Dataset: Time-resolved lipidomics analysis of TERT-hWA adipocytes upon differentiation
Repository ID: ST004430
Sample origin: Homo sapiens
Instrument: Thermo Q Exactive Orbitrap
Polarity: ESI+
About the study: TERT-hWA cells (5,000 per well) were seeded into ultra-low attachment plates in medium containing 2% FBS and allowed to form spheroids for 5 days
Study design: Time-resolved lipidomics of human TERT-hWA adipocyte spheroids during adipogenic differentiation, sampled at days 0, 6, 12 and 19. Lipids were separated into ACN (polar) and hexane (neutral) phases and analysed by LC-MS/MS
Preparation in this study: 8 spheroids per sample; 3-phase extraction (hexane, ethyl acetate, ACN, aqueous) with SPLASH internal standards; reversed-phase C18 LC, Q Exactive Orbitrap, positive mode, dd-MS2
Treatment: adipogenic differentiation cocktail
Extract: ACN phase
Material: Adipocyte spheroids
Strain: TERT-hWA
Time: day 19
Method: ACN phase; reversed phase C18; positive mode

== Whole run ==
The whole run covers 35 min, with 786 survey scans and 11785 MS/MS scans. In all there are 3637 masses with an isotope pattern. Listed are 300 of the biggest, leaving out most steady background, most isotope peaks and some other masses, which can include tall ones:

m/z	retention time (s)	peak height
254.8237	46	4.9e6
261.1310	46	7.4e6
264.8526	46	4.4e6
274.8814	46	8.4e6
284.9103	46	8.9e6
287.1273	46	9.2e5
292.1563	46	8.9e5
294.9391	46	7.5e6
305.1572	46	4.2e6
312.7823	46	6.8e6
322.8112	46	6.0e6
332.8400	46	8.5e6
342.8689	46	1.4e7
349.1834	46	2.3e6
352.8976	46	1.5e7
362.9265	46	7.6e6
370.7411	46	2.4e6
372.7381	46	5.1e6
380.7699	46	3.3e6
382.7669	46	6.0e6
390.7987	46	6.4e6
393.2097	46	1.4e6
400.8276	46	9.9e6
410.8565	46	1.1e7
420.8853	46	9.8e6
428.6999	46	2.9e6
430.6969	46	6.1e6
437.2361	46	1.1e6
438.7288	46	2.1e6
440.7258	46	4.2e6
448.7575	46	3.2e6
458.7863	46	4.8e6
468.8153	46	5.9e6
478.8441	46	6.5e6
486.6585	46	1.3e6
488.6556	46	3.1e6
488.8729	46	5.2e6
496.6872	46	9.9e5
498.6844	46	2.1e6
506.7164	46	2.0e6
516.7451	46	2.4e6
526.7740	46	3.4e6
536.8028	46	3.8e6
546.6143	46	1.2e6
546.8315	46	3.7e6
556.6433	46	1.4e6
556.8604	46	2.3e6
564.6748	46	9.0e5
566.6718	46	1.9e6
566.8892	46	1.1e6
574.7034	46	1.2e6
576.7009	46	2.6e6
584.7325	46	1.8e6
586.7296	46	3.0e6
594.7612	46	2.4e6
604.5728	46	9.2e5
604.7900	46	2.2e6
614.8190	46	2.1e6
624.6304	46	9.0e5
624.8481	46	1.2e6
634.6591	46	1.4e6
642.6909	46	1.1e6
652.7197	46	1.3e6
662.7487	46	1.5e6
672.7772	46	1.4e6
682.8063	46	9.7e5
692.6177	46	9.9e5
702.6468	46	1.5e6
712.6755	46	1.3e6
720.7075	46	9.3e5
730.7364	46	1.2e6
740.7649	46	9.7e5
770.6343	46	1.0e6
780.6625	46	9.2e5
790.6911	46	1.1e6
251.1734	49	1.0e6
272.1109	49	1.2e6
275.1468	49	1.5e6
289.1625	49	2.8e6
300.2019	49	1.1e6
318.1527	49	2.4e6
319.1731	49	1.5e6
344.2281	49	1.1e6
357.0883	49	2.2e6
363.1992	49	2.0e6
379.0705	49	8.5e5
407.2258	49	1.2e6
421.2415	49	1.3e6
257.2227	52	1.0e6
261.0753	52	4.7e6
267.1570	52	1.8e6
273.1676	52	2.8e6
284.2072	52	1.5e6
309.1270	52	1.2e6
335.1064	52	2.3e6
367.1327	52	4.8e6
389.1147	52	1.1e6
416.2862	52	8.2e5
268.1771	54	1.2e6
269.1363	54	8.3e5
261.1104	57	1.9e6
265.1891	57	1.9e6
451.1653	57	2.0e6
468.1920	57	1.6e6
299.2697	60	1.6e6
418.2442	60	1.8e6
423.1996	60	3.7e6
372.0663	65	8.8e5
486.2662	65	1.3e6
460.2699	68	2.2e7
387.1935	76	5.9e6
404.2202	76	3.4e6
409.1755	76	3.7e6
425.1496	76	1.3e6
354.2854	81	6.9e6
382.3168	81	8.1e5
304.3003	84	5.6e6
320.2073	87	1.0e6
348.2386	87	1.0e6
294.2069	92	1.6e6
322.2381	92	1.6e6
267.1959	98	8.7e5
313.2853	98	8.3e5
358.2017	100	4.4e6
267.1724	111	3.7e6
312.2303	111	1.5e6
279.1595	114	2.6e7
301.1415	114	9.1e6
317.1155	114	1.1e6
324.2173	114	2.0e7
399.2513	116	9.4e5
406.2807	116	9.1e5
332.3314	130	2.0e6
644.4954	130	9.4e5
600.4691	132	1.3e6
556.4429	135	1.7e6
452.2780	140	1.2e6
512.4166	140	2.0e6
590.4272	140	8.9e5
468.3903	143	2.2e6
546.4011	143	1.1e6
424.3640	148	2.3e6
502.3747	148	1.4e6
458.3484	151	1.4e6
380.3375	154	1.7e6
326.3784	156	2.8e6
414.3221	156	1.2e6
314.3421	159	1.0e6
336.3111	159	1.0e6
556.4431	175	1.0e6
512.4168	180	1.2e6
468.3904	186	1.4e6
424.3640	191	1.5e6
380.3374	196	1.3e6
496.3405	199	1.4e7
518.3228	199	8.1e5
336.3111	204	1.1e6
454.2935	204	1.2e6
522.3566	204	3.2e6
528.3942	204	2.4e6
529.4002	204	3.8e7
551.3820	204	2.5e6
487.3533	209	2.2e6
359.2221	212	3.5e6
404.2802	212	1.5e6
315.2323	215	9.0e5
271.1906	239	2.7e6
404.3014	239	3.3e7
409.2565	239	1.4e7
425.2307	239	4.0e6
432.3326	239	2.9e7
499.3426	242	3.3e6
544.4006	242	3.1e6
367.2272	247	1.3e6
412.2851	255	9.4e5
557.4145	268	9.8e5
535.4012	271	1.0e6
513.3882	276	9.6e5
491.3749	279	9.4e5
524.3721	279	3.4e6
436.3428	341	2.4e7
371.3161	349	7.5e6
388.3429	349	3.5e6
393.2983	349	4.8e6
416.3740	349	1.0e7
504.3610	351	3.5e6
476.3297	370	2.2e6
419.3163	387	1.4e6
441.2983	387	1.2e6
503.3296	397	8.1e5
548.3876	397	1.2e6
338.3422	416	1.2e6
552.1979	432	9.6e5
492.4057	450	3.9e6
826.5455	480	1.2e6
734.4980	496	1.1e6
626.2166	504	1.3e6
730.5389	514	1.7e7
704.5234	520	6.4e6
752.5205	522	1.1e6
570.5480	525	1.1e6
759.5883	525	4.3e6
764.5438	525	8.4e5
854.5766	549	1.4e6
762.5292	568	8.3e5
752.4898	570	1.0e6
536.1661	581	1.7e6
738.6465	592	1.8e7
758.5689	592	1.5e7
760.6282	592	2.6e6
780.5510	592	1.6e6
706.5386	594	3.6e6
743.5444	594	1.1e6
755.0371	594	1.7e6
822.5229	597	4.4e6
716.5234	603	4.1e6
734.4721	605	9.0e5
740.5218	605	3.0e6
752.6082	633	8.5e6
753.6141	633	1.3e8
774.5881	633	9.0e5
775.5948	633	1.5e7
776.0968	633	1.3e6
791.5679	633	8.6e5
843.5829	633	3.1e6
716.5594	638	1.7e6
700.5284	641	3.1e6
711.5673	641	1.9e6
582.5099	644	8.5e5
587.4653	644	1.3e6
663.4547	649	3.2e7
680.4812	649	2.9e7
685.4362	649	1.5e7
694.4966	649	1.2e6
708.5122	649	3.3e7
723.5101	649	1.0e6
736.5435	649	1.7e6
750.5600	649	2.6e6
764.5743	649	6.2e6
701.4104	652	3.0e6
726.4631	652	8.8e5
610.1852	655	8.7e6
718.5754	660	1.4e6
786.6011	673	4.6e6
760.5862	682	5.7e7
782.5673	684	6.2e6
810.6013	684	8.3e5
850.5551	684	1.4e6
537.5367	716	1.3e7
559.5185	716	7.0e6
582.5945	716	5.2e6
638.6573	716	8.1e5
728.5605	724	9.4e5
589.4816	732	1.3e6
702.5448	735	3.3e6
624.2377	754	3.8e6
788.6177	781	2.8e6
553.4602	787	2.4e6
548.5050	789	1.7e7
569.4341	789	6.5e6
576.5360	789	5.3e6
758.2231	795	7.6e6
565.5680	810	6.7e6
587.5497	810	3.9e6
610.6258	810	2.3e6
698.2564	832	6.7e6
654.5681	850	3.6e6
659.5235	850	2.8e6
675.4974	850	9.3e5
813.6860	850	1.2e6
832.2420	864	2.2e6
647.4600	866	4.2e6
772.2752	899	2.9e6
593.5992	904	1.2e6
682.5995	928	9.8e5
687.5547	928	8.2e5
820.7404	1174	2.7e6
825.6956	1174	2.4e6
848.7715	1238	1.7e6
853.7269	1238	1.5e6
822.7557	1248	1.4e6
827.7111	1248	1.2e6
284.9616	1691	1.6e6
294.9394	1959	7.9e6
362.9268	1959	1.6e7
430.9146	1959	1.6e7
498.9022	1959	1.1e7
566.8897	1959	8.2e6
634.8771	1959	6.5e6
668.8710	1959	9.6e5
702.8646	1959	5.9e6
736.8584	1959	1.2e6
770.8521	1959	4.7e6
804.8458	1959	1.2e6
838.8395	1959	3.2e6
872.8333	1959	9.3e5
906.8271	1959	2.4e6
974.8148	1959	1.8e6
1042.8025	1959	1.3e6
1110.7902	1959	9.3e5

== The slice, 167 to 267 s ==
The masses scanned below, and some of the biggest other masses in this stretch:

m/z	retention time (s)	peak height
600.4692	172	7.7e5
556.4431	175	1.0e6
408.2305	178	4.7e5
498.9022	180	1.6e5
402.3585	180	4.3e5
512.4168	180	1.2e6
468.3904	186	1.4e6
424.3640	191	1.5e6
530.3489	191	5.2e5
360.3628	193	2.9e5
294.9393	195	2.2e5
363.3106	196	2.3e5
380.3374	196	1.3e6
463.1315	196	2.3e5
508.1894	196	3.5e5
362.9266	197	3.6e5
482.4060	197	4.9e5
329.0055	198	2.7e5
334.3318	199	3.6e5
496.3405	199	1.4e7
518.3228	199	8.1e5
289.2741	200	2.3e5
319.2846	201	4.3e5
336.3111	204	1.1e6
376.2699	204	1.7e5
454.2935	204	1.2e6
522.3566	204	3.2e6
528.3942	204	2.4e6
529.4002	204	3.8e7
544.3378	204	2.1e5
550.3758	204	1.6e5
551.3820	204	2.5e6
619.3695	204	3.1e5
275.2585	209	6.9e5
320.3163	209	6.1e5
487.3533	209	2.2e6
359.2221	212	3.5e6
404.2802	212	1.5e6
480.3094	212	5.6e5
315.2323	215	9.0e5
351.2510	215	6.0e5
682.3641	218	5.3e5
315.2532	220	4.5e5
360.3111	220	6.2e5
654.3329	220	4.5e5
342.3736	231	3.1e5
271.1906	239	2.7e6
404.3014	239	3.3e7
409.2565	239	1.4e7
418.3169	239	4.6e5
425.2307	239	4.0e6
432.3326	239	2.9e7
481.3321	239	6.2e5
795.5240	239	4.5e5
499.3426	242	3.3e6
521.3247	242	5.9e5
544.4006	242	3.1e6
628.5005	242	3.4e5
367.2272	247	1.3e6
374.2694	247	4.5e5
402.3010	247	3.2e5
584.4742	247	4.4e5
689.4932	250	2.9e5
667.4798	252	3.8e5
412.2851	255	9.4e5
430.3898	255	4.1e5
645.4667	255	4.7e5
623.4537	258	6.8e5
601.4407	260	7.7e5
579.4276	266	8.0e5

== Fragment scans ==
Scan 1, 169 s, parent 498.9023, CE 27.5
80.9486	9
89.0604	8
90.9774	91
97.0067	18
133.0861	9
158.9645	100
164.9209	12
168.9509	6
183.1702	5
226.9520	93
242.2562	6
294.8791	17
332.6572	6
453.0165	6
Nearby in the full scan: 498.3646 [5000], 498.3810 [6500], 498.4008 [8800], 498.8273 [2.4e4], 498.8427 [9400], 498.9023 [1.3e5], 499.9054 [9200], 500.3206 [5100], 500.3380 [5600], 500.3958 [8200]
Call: Likely salt cluster ion. Estimated probability 0.96.

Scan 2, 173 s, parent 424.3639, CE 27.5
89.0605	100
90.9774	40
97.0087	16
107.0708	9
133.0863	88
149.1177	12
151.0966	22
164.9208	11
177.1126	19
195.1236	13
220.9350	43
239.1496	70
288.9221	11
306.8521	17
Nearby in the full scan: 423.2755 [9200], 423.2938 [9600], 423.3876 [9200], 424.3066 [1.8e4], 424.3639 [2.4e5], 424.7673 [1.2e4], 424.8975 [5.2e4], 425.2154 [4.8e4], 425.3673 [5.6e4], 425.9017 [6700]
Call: Tentatively Laureth-5, CCCCCCCCCCCCOCCOCCOCCOCCOCCO or a related isomer (C22H46O6, [M+NH4]+). Estimated probability 0.59. Class: Organooxygen compounds.
Peak formulas, by exact mass:
m/z 107.0708 C4H11O3+
m/z 149.1177 C7H17O3+
m/z 151.0966 C6H15O4+
m/z 195.1236 C8H19O5+
m/z 239.1496 C10H23O6+

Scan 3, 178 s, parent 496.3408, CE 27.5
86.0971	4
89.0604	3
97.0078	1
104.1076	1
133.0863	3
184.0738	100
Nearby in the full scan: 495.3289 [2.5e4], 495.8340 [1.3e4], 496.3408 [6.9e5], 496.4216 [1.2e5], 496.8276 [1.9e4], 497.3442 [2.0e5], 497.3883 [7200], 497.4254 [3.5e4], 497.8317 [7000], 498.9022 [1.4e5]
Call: Composition C24H51NO7P+; not identified further. Estimated probability 1.00.
Peak formulas, by exact mass:
m/z 184.0738 C5H15NO4P+

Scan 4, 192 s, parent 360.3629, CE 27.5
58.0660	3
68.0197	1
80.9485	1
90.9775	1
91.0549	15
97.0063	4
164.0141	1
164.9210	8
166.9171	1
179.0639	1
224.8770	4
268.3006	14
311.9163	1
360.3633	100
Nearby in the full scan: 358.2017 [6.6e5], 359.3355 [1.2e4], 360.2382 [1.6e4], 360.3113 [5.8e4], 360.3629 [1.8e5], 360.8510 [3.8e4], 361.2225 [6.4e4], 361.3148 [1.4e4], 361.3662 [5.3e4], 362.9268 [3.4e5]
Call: Composition C25H46N+; not identified further. Estimated probability 0.99. Class: Benzene and substituted derivatives.
Peak formulas, by exact mass:
m/z 58.0660 C3H8N+
m/z 91.0549 C7H7+
m/z 268.3006 C18H38N+ loss of C7H8
m/z 360.3633 precursor

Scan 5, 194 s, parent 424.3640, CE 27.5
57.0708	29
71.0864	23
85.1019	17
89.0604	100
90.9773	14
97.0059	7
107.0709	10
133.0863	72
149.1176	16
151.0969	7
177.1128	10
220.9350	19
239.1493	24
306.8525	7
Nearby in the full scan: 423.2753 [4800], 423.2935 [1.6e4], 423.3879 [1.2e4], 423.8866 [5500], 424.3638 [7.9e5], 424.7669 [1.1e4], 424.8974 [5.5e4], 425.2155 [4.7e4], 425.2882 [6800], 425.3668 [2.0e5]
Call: Tentatively Laureth-5, CCCCCCCCCCCCOCCOCCOCCOCCOCCO or a related isomer (C22H46O6, [M+NH4]+). Estimated probability 0.67.
Peak formulas, by exact mass:
m/z 57.0708 C4H9+
m/z 71.0864 C5H11+
m/z 85.1019 C6H13+
m/z 107.0709 C4H11O3+
m/z 149.1176 C7H17O3+
m/z 151.0969 C6H15O4+
m/z 239.1493 C10H23O6+

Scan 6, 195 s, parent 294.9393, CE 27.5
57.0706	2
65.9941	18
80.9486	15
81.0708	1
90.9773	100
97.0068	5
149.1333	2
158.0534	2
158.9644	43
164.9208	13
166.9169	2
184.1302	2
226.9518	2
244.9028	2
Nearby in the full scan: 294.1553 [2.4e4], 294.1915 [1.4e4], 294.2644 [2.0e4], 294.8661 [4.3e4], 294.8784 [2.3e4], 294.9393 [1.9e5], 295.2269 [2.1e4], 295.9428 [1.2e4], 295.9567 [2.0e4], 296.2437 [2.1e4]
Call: Likely salt cluster ion. Estimated probability 0.80.

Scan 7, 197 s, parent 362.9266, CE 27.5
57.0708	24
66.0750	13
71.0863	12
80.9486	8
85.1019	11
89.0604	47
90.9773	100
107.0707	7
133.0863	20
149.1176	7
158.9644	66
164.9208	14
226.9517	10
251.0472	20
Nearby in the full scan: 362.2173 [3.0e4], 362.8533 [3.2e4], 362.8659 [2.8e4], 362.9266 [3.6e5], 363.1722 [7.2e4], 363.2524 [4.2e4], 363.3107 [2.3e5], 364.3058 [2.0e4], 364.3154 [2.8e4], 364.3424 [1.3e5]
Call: Likely salt cluster ion. Estimated probability 0.94. The spectrum may be mixed.

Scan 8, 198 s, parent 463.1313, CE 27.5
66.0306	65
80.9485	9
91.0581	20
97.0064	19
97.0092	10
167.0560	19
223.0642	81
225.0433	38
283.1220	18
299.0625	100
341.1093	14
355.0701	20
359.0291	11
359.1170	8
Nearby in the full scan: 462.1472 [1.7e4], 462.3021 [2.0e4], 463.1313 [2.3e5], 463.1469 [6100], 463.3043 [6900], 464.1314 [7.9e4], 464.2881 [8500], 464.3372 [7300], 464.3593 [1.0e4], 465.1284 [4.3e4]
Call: Likely siloxane background ion. Estimated probability 0.76.

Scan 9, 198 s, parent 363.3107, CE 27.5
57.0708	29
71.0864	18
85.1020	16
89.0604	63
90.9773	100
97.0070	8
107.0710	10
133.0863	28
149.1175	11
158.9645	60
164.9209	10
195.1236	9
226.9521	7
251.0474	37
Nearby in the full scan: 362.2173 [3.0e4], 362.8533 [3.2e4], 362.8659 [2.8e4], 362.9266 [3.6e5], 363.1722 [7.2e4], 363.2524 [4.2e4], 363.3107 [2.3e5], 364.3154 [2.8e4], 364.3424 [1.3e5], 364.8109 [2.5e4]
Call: Best ion formula, uncertain: C20H43O5+. Much of the strong signal is not assigned to this ion. The spectrum may be mixed.

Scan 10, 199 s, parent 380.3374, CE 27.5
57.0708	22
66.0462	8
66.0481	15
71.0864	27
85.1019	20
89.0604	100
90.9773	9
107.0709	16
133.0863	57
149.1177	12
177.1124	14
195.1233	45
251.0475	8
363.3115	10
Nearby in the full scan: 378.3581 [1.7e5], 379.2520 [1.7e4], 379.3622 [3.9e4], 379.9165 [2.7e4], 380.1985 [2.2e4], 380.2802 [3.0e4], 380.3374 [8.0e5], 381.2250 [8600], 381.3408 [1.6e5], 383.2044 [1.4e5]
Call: Likely 3,6,9,12-Tetraoxatetracosan-1-ol, CCCCCCCCCCCCOCCOCCOCCOCCO or a close isomer (C20H42O5, [M+NH4]+). Estimated probability 0.78.
Peak formulas, by exact mass:
m/z 57.0708 C4H9+
m/z 71.0864 C5H11+
m/z 85.1019 C6H13+
m/z 107.0709 C4H11O3+
m/z 149.1177 C7H17O3+
m/z 195.1233 C8H19O5+
m/z 363.3115 C20H43O5+ loss of NH3

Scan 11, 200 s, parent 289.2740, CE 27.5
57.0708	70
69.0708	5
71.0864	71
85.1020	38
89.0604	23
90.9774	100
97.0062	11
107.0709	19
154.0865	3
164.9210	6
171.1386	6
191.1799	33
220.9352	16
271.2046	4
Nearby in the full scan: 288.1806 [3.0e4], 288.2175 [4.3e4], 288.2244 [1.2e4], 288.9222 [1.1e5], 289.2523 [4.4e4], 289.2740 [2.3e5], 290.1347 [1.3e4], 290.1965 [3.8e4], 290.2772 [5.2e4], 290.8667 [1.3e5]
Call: C17H37O3+; most likely C17H36O3 as [M+H]+. No structure assigned. Estimated probability 0.98.
Peak formulas, by exact mass:
m/z 57.0708 C4H9+
m/z 69.0708 C5H9+
m/z 71.0864 C5H11+
m/z 85.1020 C6H13+
m/z 107.0709 C4H11O3+
m/z 191.1799 C14H23+

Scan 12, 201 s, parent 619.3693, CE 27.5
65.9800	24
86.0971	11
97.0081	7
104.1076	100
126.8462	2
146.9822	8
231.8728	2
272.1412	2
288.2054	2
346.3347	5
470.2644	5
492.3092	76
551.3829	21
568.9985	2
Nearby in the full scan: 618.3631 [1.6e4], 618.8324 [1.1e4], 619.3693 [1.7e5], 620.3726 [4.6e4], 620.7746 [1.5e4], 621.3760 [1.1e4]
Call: Low-mass fragments fit 104.1076 C5H14NO+, 86.0971 C5H12N+. Possible markers: 104.1076 (choline). Formula: undetermined. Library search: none.

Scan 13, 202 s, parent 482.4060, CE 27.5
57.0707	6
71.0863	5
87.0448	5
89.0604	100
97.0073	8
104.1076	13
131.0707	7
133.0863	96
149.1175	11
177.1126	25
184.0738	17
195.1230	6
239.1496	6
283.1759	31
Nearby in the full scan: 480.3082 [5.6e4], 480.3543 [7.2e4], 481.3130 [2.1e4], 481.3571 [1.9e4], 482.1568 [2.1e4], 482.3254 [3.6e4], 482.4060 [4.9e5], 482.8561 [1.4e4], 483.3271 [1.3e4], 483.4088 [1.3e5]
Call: C25H56NO7+; most likely C25H52O7 as [M+NH4]+. No structure assigned. Estimated probability 0.88.
Peak formulas, by exact mass:
m/z 57.0707 C4H9+
m/z 71.0863 C5H11+
m/z 87.0448 C4H7O2+
m/z 131.0707 C6H11O3+
m/z 149.1175 C7H17O3+
m/z 195.1230 C8H19O5+
m/z 239.1496 C10H23O6+
m/z 283.1759 C12H27O7+
Structure candidates for C25H52O7 [M+NH4]+, most likely first:
CCCCCCCCCCCCCOCCOCCOCCOCCOCCOCCO (27%)
CCCCCCCCCCCC(C)OCCOCCOCCOCCOCCOCCO (in silico) (8%)
something else (65%)

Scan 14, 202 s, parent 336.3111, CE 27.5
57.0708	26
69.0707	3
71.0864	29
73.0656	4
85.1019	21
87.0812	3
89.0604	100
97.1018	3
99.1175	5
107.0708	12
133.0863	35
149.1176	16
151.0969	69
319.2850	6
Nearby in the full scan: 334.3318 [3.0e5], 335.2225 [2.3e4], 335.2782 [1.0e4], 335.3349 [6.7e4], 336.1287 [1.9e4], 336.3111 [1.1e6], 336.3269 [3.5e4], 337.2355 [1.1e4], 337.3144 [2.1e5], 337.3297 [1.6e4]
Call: Likely Triethylene Glycol Monododecyl Ether, CCCCCCCCCCCCOCCOCCOCCO or a close isomer (C18H38O4, [M+NH4]+). Estimated probability 0.78.
Peak formulas, by exact mass:
m/z 57.0708 C4H9+
m/z 71.0864 C5H11+
m/z 85.1019 C6H13+
m/z 99.1175 C7H15+
m/z 107.0708 C4H11O3+
m/z 149.1176 C7H17O3+
m/z 151.0969 C6H15O4+
m/z 319.2850 C18H39O4+ loss of NH3

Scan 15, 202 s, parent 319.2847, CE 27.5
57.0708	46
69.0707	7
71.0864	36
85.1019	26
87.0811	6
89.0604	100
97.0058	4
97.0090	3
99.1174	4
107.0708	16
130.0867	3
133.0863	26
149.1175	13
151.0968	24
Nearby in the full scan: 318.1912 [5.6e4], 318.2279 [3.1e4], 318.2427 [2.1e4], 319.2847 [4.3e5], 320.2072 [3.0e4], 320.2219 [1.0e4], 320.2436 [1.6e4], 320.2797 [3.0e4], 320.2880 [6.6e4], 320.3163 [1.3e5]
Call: Elutes with scan 14, and together they fit one molecule, C18H38O4, as [M+NH4]+ there and [M+H]+ here. So this ion is probably C18H39O4+.
Peak formulas, by exact mass:
m/z 57.0708 C4H9+
m/z 69.0707 C5H9+
m/z 71.0864 C5H11+
m/z 85.1019 C6H13+
m/z 87.0811 C5H11O+
m/z 107.0708 C4H11O3+
m/z 149.1175 C7H17O3+
m/z 151.0968 C6H15O4+

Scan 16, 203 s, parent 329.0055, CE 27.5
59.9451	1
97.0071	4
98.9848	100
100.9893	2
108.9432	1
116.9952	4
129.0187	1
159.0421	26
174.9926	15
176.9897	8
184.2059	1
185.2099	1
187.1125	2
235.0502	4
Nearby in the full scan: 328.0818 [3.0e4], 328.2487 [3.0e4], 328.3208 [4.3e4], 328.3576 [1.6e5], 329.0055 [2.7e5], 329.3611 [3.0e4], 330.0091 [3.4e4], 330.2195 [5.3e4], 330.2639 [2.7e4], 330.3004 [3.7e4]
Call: Best ion formula, uncertain: C9H19Cl3O4P+. The selected precursor is its M+2 isotope peak.

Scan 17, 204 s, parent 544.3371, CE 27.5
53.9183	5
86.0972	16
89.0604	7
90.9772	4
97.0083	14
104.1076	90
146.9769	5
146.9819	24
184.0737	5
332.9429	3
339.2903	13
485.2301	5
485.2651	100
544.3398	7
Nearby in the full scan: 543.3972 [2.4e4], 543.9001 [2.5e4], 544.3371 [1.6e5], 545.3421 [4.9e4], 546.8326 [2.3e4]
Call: Level 3: C26H52NO7P | [M+Na]+ | LPC 18:1 or isomer.
Peak formulas, by exact mass:
m/z 86.0972 C5H12N+
m/z 104.1076 C5H14NO+
m/z 146.9819 C2H5NaO4P+
m/z 339.2903 C21H39O3+
m/z 485.2651 C23H43NaO7P+ loss of C3H9N
m/z 544.3398 precursor

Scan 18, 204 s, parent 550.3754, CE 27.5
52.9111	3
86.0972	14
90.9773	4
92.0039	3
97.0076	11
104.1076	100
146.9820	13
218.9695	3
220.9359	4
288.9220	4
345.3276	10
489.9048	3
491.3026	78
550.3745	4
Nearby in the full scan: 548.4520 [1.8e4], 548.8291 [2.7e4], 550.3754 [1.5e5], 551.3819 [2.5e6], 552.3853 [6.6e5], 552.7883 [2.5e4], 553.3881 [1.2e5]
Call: Neutral losses: C3H9N to 491.3026. Low-mass fragments fit 104.1076 C5H14NO+, 86.0972 C5H12N+. Possible markers: 104.1076 (choline). Formula: undetermined. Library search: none.

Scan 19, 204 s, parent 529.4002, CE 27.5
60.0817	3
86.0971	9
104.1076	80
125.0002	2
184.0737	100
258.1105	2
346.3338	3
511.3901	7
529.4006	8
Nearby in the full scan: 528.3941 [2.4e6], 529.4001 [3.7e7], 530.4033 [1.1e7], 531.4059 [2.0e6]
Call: Formula candidates: C32H53N2O4+, score 0.79. The first would be C32H52N2O4 as [M+H]+. Under C32H53N2O4+: fragments: 511.3901 C32H51N2O3+, 104.1076 C5H14NO+, 86.0971 C5H12N+. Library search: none.

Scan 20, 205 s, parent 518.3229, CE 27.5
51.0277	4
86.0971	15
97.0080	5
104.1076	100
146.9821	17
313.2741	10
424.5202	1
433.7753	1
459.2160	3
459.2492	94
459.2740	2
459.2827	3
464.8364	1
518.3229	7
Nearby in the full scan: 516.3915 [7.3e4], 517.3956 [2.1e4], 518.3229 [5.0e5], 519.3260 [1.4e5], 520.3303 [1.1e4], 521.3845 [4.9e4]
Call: Lipid LPC 16:0 (C24H50NO7P, [M+Na]+), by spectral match.
Peak formulas, by exact mass:
m/z 86.0971 C5H12N+
m/z 104.1076 C5H14NO+
m/z 146.9821 C2H5NaO4P+
m/z 313.2741 C19H37O3+
m/z 459.2492 C21H41NaO7P+ loss of C3H9N
m/z 518.3229 precursor

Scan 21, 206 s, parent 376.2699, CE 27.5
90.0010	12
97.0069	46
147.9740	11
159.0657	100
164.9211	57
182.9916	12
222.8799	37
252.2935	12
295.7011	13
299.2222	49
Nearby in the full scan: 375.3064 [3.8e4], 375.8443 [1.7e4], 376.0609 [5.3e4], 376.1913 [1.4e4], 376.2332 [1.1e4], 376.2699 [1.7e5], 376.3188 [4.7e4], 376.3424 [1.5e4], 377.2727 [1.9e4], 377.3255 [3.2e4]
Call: Composition C19H38NO6+; not identified further. This scan alone may not settle the call.

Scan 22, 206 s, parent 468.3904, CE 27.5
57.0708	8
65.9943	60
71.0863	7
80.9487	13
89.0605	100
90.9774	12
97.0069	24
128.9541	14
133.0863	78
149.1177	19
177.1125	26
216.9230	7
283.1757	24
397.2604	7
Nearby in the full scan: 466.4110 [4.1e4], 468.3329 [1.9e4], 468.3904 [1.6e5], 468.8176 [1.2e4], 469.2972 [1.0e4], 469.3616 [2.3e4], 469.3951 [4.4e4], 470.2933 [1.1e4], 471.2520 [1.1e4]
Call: Tentatively Hexaethylene glycol monododecyl ether, CCCCCCCCCCCCOCCOCCOCCOCCOCCOCCO or a related isomer (C24H50O7, [M+NH4]+). Estimated probability 0.51.
Peak formulas, by exact mass:
m/z 57.0708 C4H9+
m/z 71.0863 C5H11+
m/z 149.1177 C7H17O3+
m/z 283.1757 C12H27O7+
Structure candidates for C24H50O7 [M+NH4]+, most likely first:
Hexaethylene glycol monododecyl ether, CCCCCCCCCCCCOCCOCCOCCOCCOCCOCCO (39%)
CCCCCCCCCCC(C)OCCOCCOCCOCCOCCOCCO (in silico) (3%)
something else (58%)

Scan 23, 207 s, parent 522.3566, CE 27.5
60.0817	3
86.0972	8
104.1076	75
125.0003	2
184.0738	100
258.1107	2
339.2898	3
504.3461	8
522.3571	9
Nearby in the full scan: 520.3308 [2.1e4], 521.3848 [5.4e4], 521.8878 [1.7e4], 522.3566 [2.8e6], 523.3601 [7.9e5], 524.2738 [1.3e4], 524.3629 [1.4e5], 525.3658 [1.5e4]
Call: Appears at about the same time as scan 17, and together they fit one molecule, C26H52NO7P, as [M+Na]+ there and [M+H]+ here. lysophosphatidylcholine; LPC 18:1; C26H52NO7P; [M+H]+.
Peak formulas, by exact mass:
m/z 86.0972 C5H12N+
m/z 104.1076 C5H14NO+
m/z 184.0738 C5H15NO4P+
m/z 504.3461 C26H51NO6P+ loss of H2O
m/z 522.3571 precursor

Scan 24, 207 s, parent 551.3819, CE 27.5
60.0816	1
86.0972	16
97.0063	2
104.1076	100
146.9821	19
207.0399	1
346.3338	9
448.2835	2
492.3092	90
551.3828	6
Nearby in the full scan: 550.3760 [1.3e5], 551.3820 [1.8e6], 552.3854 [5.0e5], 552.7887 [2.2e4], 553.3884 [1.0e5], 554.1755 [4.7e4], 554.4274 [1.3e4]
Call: Neutral losses: C3H9N to 492.3092. Low-mass fragments fit 104.1076 C5H14NO+, 86.0972 C5H12N+. Possible markers: 104.1076 (choline), 86.0972 (leucine or isoleucine immonium). Formula: undetermined. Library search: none.

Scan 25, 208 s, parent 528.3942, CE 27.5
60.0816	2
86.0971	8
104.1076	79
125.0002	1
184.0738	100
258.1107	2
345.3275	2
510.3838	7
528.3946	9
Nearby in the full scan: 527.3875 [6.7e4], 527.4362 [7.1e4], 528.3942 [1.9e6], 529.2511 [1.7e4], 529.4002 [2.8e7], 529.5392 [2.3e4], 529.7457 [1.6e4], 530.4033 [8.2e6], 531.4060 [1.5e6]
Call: Low-mass fragments fit 104.1076 C5H14NO+, 86.0971 C5H12N+. Possible markers: 104.1076 (choline). Formula: undetermined. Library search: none.

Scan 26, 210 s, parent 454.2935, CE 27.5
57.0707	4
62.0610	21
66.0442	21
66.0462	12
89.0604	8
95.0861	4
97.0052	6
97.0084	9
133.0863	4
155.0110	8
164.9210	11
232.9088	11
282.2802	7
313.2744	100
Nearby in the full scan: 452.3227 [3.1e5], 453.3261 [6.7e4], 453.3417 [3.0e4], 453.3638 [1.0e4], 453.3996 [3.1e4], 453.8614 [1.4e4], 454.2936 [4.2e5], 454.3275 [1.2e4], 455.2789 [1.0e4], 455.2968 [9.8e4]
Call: Lipid: LPE 16:0 (C21H44NO7P, [M+H]+).
Peak formulas, by exact mass:
m/z 62.0610 C2H8NO+
m/z 89.0604 C4H9O2+
m/z 97.0052 CH6O3P+
m/z 155.0110 C3H8O5P+
m/z 282.2802 C18H36NO+
m/z 313.2744 C19H37O3+

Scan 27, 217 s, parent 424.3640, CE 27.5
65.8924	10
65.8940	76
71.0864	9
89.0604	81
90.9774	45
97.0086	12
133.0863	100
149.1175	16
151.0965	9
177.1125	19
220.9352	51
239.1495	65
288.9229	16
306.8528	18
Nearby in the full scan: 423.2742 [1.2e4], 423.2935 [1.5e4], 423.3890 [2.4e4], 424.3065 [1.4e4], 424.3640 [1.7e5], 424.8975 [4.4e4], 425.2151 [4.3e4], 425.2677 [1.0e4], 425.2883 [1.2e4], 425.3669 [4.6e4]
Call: Tentatively Laureth-5, CCCCCCCCCCCCOCCOCCOCCOCCOCCO or a related isomer (C22H46O6, [M+NH4]+). This scan alone may not settle the call. Estimated probability 0.66.
Peak formulas, by exact mass:
m/z 71.0864 C5H11+
m/z 149.1175 C7H17O3+
m/z 151.0965 C6H15O4+
m/z 239.1495 C10H23O6+

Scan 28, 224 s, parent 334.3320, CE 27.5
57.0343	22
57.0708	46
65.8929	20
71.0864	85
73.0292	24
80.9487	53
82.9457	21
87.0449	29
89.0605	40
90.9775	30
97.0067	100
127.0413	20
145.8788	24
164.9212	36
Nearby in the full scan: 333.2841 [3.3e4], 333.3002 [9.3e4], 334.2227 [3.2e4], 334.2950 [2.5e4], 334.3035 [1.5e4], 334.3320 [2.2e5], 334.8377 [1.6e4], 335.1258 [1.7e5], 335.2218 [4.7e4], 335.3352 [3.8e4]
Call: Best ion formula, uncertain: C19H44NO3+. This scan alone may not settle the call. Much of the strong signal is not assigned to this ion.

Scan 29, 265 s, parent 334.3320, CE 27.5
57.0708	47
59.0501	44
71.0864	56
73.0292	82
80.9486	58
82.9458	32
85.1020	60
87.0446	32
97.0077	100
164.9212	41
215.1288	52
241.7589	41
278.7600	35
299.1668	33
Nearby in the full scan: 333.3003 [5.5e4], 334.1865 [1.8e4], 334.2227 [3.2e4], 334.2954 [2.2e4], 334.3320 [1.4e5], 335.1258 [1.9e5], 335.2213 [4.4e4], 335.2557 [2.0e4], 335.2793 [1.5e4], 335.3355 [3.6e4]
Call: Best ion formula, uncertain: C19H44NO3+. This scan alone may not settle the call. Much of the strong signal is not assigned to this ion.

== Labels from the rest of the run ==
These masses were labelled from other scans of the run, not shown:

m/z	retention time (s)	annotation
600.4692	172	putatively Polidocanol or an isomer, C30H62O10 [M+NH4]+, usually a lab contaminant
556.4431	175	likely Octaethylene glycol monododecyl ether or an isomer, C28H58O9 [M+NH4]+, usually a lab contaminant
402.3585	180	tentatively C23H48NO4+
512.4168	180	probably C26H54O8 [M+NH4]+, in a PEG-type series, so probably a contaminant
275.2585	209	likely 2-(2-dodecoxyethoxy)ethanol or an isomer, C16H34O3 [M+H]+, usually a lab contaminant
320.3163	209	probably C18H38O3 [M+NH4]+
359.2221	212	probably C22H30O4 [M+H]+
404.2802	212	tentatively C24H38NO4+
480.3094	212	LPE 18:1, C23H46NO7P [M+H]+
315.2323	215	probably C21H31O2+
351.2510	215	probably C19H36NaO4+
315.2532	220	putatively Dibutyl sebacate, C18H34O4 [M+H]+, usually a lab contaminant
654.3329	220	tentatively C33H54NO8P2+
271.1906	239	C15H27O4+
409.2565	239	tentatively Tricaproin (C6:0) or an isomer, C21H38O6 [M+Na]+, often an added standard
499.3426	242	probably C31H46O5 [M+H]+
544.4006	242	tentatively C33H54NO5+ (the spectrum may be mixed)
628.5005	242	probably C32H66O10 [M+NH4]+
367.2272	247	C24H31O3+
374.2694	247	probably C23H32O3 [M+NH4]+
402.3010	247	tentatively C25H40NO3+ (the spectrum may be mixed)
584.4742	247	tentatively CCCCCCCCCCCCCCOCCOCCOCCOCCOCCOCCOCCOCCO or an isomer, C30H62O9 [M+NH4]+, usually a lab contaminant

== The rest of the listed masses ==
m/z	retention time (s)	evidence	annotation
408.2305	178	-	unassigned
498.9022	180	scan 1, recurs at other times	probably a salt cluster ion (perhaps background, or a peak's tail)
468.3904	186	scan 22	tentatively Hexaethylene glycol monododecyl ether or an isomer, C24H50O7 [M+NH4]+, usually a lab contaminant
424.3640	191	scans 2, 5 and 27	tentatively Laureth-5 or an isomer, C22H46O6 [M+NH4]+, usually a lab contaminant
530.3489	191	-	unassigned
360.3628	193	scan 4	C25H46N+
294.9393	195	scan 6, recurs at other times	probably a salt cluster ion (perhaps background, or a peak's tail)
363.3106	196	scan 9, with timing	probably [M+H]+ of the molecule that gives 380.3374 (likely 3,6,9,12-Tetraoxatetracosan-1-ol or an isomer), usually a lab contaminant
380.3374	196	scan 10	likely 3,6,9,12-Tetraoxatetracosan-1-ol or an isomer, C20H42O5 [M+NH4]+, usually a lab contaminant
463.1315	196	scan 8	probably a siloxane background ion
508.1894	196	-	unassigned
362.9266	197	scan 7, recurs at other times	probably a salt cluster ion (perhaps background, or a peak's tail)
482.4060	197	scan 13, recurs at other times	probably C25H52O7 [M+NH4]+ (perhaps background, or a peak's tail)
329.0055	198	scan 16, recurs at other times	perhaps an isotope peak of C9H19Cl3O4P+ (perhaps background, or a peak's tail)
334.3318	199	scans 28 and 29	tentatively C19H44NO3+ (the spectrum may be mixed)
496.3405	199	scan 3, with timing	probably [M+H]+ of the molecule that gives 518.3228 (putatively LPC 16:0)
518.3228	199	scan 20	putatively LPC 16:0, C24H50NO7P [M+Na]+
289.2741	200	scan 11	probably C17H36O3 [M+H]+
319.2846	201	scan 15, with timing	probably [M+H]+ of the molecule that gives 336.3111 (likely Triethylene Glycol Monododecyl Ether or an isomer), usually a lab contaminant
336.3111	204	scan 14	likely Triethylene Glycol Monododecyl Ether or an isomer, C18H38O4 [M+NH4]+, usually a lab contaminant
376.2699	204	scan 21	probably C19H38NO6+
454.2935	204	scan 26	LPE 16:0, C21H44NO7P [M+H]+
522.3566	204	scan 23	LPC 18:1, C26H52NO7P [M+H]+
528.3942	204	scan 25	unassigned
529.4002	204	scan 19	unassigned
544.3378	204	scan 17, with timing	probably [M+Na]+ of the molecule that gives 522.3566 (LPC 18:1)
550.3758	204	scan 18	unassigned
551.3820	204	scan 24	unassigned
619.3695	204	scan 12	unassigned
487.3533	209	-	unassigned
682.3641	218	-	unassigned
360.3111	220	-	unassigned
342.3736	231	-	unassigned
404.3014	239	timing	probably [M+NH4]+ of the molecule that gives 409.2565 (tentatively Tricaproin (C6:0) or an isomer), often an added standard
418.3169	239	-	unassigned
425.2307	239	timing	probably [M+K]+ of the molecule that gives 409.2565 (tentatively Tricaproin (C6:0) or an isomer), often an added standard
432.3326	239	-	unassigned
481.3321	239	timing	probably [M+H-H2O]+ of the molecule that gives 499.3426 (C31H46O5)
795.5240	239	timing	probably [2M+Na]+ of the molecule that gives 409.2565 (tentatively Tricaproin (C6:0) or an isomer), often an added standard
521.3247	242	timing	probably [M+Na]+ of the molecule that gives 499.3426 (C31H46O5)
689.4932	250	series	likely an ethoxylated polymer, in a series with steps of C2H4O
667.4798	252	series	likely an ethoxylated polymer, in a series with steps of C2H4O
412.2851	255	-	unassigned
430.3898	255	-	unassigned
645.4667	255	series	likely an ethoxylated polymer, in a series with steps of C2H4O
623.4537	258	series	likely an ethoxylated polymer, in a series with steps of C2H4O
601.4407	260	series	likely an ethoxylated polymer, in a series with steps of C2H4O
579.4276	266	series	likely an ethoxylated polymer, in a series with steps of C2H4O

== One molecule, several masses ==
- At 196 s, 2 masses probably come from one molecule, likely 3,6,9,12-Tetraoxatetracosan-1-ol or an isomer (C20H42O5), usually a lab contaminant: 380.3374 [M+NH4]+ and 363.3106 [M+H]+.
- At 199 s, 2 masses probably come from one molecule, putatively LPC 16:0 (C24H50NO7P): 518.3228 [M+Na]+ and 496.3405 [M+H]+.
- At 204 s, 2 masses probably come from one molecule, LPC 18:1 (C26H52NO7P): 522.3566 [M+H]+ and 544.3378 [M+Na]+.
- At 204 s, 2 masses probably come from one molecule, likely Triethylene Glycol Monododecyl Ether or an isomer (C18H38O4), usually a lab contaminant: 336.3111 [M+NH4]+ and 319.2846 [M+H]+.
- At 239 s, 4 masses probably come from one molecule, tentatively Tricaproin (C6:0) or an isomer (C21H38O6), often an added standard: 409.2565 [M+Na]+, 404.3014 [M+NH4]+, 425.2307 [M+K]+ and 795.5240 [2M+Na]+.
- At 242 s, 3 masses probably come from one molecule, C31H46O5: 499.3426 [M+H]+, 521.3247 [M+Na]+ and 481.3321 [M+H-H2O]+.